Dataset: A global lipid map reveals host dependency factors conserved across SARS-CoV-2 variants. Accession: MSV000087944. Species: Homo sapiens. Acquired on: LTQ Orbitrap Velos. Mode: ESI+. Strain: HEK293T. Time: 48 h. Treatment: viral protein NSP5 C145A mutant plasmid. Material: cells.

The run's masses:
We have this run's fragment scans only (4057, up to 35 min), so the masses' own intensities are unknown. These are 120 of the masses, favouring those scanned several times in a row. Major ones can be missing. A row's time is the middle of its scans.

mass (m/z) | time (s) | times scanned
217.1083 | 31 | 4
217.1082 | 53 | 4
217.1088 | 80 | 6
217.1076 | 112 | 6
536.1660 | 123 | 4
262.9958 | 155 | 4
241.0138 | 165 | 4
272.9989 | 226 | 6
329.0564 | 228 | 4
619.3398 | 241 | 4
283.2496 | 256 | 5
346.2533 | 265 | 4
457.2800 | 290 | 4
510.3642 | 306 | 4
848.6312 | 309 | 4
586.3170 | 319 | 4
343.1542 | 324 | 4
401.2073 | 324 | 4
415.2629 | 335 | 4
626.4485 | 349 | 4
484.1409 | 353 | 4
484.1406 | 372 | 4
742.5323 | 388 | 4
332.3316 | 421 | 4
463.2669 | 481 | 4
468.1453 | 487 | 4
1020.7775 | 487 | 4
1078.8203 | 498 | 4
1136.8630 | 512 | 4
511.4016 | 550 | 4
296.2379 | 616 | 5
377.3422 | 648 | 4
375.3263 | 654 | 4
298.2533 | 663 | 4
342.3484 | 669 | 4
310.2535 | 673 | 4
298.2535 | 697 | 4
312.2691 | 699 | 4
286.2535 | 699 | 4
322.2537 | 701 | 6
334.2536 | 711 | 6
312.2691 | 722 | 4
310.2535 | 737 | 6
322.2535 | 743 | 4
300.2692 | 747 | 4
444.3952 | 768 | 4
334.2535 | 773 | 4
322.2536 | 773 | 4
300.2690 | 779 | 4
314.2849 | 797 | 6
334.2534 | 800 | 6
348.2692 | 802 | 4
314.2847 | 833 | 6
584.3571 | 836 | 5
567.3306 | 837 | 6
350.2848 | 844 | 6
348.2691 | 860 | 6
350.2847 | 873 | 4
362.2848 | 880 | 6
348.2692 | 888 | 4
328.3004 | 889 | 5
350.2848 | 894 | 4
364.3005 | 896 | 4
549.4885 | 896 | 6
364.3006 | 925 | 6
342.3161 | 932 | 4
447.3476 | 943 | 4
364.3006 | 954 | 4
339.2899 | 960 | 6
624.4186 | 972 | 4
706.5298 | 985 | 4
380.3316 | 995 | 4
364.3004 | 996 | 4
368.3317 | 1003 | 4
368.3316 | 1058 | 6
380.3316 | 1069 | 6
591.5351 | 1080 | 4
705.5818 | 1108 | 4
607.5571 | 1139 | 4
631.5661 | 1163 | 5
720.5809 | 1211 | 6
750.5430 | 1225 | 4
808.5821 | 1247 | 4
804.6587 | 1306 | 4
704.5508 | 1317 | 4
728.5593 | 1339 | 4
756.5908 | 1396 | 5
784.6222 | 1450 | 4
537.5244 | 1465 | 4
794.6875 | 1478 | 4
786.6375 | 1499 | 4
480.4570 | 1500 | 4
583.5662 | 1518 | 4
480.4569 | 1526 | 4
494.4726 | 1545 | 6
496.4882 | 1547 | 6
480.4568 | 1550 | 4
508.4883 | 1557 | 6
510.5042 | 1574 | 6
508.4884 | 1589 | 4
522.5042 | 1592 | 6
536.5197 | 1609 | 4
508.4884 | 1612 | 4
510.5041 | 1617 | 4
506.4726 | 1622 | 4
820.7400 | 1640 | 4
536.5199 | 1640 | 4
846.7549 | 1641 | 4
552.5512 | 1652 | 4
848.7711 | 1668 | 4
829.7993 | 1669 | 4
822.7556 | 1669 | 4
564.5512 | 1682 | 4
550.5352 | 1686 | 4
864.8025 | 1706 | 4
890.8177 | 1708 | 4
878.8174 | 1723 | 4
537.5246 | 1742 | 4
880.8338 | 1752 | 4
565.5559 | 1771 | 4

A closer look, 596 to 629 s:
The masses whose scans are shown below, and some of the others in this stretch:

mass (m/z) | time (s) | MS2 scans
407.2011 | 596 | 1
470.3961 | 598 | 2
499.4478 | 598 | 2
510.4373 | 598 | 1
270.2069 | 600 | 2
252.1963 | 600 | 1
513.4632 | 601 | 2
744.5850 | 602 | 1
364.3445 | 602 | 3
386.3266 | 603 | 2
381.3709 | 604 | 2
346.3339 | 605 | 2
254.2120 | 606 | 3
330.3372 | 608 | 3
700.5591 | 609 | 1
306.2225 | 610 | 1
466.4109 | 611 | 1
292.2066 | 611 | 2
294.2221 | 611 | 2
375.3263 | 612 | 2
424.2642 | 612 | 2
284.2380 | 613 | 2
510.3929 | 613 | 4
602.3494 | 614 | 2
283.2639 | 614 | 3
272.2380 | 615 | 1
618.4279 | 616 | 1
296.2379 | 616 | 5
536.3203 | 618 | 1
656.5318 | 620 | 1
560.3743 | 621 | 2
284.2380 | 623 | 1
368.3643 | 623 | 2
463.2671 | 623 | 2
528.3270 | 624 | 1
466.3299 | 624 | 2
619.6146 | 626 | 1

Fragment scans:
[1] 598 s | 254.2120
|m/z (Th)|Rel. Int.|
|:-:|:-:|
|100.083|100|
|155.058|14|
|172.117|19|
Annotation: Ion formula probably C15H28NO2+. Some main peaks are unassigned, so the spectrum may be mixed.

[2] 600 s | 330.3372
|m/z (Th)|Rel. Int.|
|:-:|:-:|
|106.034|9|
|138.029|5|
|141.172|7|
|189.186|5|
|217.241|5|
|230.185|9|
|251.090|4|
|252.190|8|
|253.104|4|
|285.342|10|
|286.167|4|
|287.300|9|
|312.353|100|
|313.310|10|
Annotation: Ion formula probably C20H44NO2+. Some main peaks are unassigned, so the spectrum may be mixed.

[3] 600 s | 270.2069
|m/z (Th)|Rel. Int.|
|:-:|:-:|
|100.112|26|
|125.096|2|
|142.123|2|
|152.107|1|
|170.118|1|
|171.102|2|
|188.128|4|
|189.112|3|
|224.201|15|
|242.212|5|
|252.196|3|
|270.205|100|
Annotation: Ion formula C15H28NO3+; adduct and structure open. Confidence 0.98.
Peak assignments: 100.112 C6H14N+; 125.096 C8H13O+; 142.123 C8H16NO+; 152.107 C9H14NO+; 170.118 C9H16NO2+; 171.102 C9H15O3+ (C6H13N lost); 188.128 C9H18NO3+ (C6H10 lost); 224.201 C14H26NO+ (CH2O2 lost); 242.212 C14H28NO2+ (CO lost); 252.196 C15H26NO2+ (H2O lost); 270.205 C15H28NO3+ (precursor)

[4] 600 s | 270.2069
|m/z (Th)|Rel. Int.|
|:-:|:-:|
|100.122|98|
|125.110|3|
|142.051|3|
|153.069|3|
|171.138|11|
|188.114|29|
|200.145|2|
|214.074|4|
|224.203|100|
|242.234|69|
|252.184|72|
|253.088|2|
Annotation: Ion formula C15H28NO3+; adduct and structure open. This scan alone may not settle the call. Some main peaks are unassigned, so the spectrum may be mixed.

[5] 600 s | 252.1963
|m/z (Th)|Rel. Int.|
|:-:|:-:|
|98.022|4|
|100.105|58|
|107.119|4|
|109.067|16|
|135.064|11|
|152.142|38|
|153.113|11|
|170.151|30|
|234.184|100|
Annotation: Ion formula probably C15H26NO2+.

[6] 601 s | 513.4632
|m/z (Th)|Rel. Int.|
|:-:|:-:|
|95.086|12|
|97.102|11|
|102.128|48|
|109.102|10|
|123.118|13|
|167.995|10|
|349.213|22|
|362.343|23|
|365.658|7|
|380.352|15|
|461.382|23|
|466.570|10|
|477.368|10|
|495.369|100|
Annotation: By mass alone: 123.118 C9H15+, 109.102 C8H13+, 102.128 C6H16N+, 95.086 C7H11+. No confident formula. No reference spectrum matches.

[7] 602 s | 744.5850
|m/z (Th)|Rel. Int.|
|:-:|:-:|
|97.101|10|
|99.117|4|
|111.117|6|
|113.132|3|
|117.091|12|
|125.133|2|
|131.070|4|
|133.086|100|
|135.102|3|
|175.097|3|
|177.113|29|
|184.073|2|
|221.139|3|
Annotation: [M+NH4]+ of C38H78O12; a weak lead is CCCCCCCCCCCCCCCCOCCOCCOCCOCCOCCOCCOCCOCCOCCOCCOCCO or something close to it. Confidence 0.62. Likely class: Organooxygen compounds.
Peak assignments: 97.101 C7H13+; 111.117 C8H15+; 117.091 C6H13O2+; 131.070 C6H11O3+; 133.086 C6H13O3+; 177.113 C8H17O4+

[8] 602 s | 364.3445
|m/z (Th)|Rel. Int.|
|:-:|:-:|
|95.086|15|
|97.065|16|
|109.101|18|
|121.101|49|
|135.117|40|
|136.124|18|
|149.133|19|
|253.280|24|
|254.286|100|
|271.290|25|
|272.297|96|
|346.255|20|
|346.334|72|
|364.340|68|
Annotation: Neutral losses: H2O to 346.334. By mass alone: 149.133 C11H17+, 135.117 C10H15+, 121.101 C9H13+, 109.101 C8H13+, 97.065 C6H9O+, 95.086 C7H11+. No confident formula. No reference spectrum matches.

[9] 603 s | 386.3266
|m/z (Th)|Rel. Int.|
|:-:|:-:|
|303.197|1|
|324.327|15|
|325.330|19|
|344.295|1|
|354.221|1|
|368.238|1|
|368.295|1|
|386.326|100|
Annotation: Ion formula probably C22H44NO4+.

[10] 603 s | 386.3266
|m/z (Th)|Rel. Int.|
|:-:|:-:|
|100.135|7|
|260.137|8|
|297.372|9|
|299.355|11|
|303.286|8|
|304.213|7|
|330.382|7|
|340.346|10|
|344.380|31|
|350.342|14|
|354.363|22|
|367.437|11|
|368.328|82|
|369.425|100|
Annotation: Ion formula probably C22H44NO4+. Some main peaks are unassigned, so the spectrum may be mixed.

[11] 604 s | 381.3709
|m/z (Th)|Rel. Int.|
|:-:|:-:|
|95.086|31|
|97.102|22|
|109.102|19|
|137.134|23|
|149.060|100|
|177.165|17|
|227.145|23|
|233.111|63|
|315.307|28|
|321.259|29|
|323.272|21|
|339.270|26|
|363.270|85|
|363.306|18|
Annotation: By mass alone: 97.102 C7H13+, 95.086 C7H11+. No confident formula. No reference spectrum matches.

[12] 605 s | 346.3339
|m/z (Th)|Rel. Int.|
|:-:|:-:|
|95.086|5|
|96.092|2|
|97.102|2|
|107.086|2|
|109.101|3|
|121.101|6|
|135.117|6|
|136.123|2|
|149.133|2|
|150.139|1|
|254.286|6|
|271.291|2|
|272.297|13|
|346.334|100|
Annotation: By mass alone: 135.117 C10H15+, 121.101 C9H13+, 109.101 C8H13+, 107.086 C8H11+, 95.086 C7H11+. No confident formula. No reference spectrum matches.

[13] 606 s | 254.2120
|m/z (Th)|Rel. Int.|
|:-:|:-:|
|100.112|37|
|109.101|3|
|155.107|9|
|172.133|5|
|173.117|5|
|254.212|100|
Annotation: Ion formula probably C15H28NO2+. Confidence 0.89.
Peak assignments: 100.112 C6H14N+; 109.101 C8H13+; 155.107 C9H15O2+ (C6H13N lost); 172.133 C9H18NO2+ (C6H10 lost); 254.212 C15H28NO2+ (precursor)

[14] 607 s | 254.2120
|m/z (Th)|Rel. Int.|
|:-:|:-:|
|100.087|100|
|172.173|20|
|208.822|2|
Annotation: Ion formula probably C15H28NO2+.

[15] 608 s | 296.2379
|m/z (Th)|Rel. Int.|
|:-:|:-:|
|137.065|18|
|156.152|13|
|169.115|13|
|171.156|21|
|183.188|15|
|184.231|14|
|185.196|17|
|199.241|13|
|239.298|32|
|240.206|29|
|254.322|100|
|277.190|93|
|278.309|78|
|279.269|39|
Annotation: Ion formula probably C21H30N+. This scan alone may not settle the call. Some main peaks are unassigned, so the spectrum may be mixed.

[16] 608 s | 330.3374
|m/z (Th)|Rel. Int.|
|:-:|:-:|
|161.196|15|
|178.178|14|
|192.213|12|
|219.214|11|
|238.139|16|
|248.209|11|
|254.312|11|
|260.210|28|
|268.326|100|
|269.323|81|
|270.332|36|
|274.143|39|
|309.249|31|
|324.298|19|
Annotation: Ion formula probably C20H44NO2+. Some main peaks are unassigned, so the spectrum may be mixed.

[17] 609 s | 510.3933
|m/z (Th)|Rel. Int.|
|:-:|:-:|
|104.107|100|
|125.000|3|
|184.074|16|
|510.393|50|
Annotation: Likely the lipid LPC O-18:0 (C26H56NO6P, [M+H]+). Confidence 0.75.
Peak assignments: 104.107 C5H14NO+; 184.074 C5H15NO4P+; 510.393 C26H57NO6P+ (precursor)

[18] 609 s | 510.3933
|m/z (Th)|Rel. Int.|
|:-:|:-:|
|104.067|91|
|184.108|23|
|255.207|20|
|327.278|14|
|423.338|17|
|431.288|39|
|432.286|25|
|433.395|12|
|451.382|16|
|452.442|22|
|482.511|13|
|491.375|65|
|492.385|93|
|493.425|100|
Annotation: Ion formula probably C26H57NO6P+. This scan alone may not settle the call.

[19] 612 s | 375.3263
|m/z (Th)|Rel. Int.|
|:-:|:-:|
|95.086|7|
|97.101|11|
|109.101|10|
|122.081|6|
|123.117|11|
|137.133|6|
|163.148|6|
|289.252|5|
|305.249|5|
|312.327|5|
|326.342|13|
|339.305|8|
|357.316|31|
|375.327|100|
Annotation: Ion formula C25H43O2+; adduct and structure open. Confidence 0.99.
Peak assignments: 95.086 C7H11+; 97.101 C7H13+; 109.101 C8H13+; 123.117 C9H15+; 137.133 C10H17+; 163.148 C12H19+; 289.252 C20H33O+ (C5H10O lost); 305.249 C20H33O2+ (C5H10 lost); 339.305 C25H39+ (2 H2O lost); 357.316 C25H41O+ (H2O lost); 375.327 C25H43O2+ (precursor)

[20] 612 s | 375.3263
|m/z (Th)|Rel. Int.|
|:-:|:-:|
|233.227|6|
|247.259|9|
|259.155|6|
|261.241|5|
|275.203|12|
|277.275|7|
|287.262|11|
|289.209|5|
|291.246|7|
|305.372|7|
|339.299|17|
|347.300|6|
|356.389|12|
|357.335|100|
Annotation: Ion formula C25H43O2+; adduct and structure open. This scan alone may not settle the call. Some main peaks are unassigned, so the spectrum may be mixed.

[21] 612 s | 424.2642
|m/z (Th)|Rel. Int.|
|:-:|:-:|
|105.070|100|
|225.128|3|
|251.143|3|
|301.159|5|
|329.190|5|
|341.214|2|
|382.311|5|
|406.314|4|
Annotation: Ion formula C30H34NO+; adduct and structure open. Confidence 1.00.
Peak assignments: 105.070 C8H9+; 301.159 C22H21O+; 329.190 C24H25O+ (C6H9N lost)
Possible structures for C30H30O [M+NH4]+ (probability): 0.23 2,4,5-tris(1-phenylethyl)phenol, CC(c1ccccc1)c1cc(C(C)c2ccccc2)c(C(C)c2ccccc2)cc1O; 0.14 2,3,6-tris(1-phenylethyl)phenol, CC(c1ccccc1)c1ccc(C(C)c2ccccc2)c(C(C)c2ccccc2)c1O; 0.08 2,4,6-tris(1-phenylethyl)phenol, CC(c1ccccc1)c1cc(C(C)c2ccccc2)c(O)c(C(C)c2ccccc2)c1; 0.05 2,3,5-tris(1-phenylethyl)phenol, CC(c1ccccc1)c1cc(O)c(C(C)c2ccccc2)c(C(C)c2ccccc2)c1; 0.04 3,4,5-tris(1-phenylethyl)phenol, CC(c1ccccc1)c1cc(O)cc(C(C)c2ccccc2)c1C(C)c1ccccc1; 0.46 not listed

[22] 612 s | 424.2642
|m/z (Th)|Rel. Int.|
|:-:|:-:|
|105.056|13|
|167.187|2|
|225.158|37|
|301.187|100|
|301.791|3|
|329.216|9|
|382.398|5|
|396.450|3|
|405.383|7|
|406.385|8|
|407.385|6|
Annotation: Ion formula C30H34NO+; adduct and structure open. This scan alone may not settle the call. Some main peaks are unassigned, so the spectrum may be mixed.

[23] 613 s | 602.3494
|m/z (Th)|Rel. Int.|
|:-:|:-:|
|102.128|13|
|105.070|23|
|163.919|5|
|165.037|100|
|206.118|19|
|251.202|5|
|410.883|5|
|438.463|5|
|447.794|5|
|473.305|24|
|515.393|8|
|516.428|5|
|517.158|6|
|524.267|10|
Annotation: Neutral losses: C5H7NO3 to 473.305. By mass alone: 105.070 C8H9+, 102.128 C6H16N+. No confident formula. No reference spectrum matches.

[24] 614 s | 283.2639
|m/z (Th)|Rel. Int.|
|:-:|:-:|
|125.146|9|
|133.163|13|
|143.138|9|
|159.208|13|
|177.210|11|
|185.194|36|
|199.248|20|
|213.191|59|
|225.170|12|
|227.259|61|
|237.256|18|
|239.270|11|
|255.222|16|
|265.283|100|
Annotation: Ion formula probably C18H35O2+. This scan alone may not settle the call. Some main peaks are unassigned, so the spectrum may be mixed.

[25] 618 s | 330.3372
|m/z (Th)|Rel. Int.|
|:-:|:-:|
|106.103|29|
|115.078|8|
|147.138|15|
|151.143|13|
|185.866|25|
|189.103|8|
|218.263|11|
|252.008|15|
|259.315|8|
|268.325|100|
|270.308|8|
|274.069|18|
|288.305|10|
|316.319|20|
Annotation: Ion formula probably C20H44NO2+. Some main peaks are unassigned, so the spectrum may be mixed.

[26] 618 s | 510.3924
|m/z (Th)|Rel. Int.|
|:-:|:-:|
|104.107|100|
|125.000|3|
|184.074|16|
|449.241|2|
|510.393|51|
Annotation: Likely the lipid LPC O-18:0 (C26H56NO6P, [M+H]+). Confidence 0.75.
Peak assignments: 104.107 C5H14NO+; 184.074 C5H15NO4P+; 510.393 C26H57NO6P+ (precursor)

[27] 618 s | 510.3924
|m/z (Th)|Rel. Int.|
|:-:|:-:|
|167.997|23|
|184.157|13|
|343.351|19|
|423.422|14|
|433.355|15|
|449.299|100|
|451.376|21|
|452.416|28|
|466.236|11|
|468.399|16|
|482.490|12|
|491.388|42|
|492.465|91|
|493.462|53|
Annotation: Ion formula probably C26H57NO6P+. Some main peaks are unassigned, so the spectrum may be mixed.

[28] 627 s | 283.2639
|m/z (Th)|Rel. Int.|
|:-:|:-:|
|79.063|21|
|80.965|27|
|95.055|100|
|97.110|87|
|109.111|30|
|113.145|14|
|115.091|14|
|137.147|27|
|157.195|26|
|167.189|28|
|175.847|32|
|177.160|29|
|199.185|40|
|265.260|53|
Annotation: Ion formula probably C18H35O2+. This scan alone may not settle the call. Some main peaks are unassigned, so the spectrum may be mixed.

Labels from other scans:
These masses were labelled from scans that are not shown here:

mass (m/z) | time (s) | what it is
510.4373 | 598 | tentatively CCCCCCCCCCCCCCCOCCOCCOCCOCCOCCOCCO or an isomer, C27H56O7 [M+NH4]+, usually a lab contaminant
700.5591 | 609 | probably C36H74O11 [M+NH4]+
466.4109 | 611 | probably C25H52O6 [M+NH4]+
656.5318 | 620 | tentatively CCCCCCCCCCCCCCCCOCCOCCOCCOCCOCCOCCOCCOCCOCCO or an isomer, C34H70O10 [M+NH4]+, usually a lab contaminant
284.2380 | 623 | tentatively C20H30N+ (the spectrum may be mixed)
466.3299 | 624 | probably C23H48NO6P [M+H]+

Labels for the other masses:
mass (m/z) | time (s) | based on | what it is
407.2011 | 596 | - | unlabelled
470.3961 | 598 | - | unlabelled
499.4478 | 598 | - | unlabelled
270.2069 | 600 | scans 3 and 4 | C15H28NO3+
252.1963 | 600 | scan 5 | tentatively C15H26NO2+
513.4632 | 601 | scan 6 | unlabelled
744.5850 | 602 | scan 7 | tentatively CCCCCCCCCCCCCCCCOCCOCCOCCOCCOCCOCCOCCOCCOCCOCCOCCO or an isomer, C38H78O12 [M+NH4]+, usually a lab contaminant
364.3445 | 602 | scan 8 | unlabelled
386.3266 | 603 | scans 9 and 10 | tentatively C22H44NO4+
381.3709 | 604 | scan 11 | unlabelled
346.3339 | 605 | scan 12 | unlabelled
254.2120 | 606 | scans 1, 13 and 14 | tentatively C15H28NO2+ (the spectrum may be mixed)
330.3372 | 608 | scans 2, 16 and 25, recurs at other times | tentatively C20H44NO2+ (the spectrum may be mixed) (perhaps background, or a peak's tail)
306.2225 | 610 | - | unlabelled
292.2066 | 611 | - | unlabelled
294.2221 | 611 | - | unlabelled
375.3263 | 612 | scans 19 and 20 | C25H43O2+
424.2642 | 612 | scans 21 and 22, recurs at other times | C30H34NO+ (perhaps background, or a peak's tail)
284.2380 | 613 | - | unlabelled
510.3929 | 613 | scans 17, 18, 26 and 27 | likely LPC O-18:0, C26H56NO6P [M+H]+
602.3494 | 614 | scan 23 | unlabelled
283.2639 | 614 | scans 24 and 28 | tentatively C18H35O2+ (the spectrum may be mixed)
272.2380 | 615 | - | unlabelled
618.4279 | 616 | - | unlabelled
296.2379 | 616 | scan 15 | tentatively C21H30N+ (the spectrum may be mixed)
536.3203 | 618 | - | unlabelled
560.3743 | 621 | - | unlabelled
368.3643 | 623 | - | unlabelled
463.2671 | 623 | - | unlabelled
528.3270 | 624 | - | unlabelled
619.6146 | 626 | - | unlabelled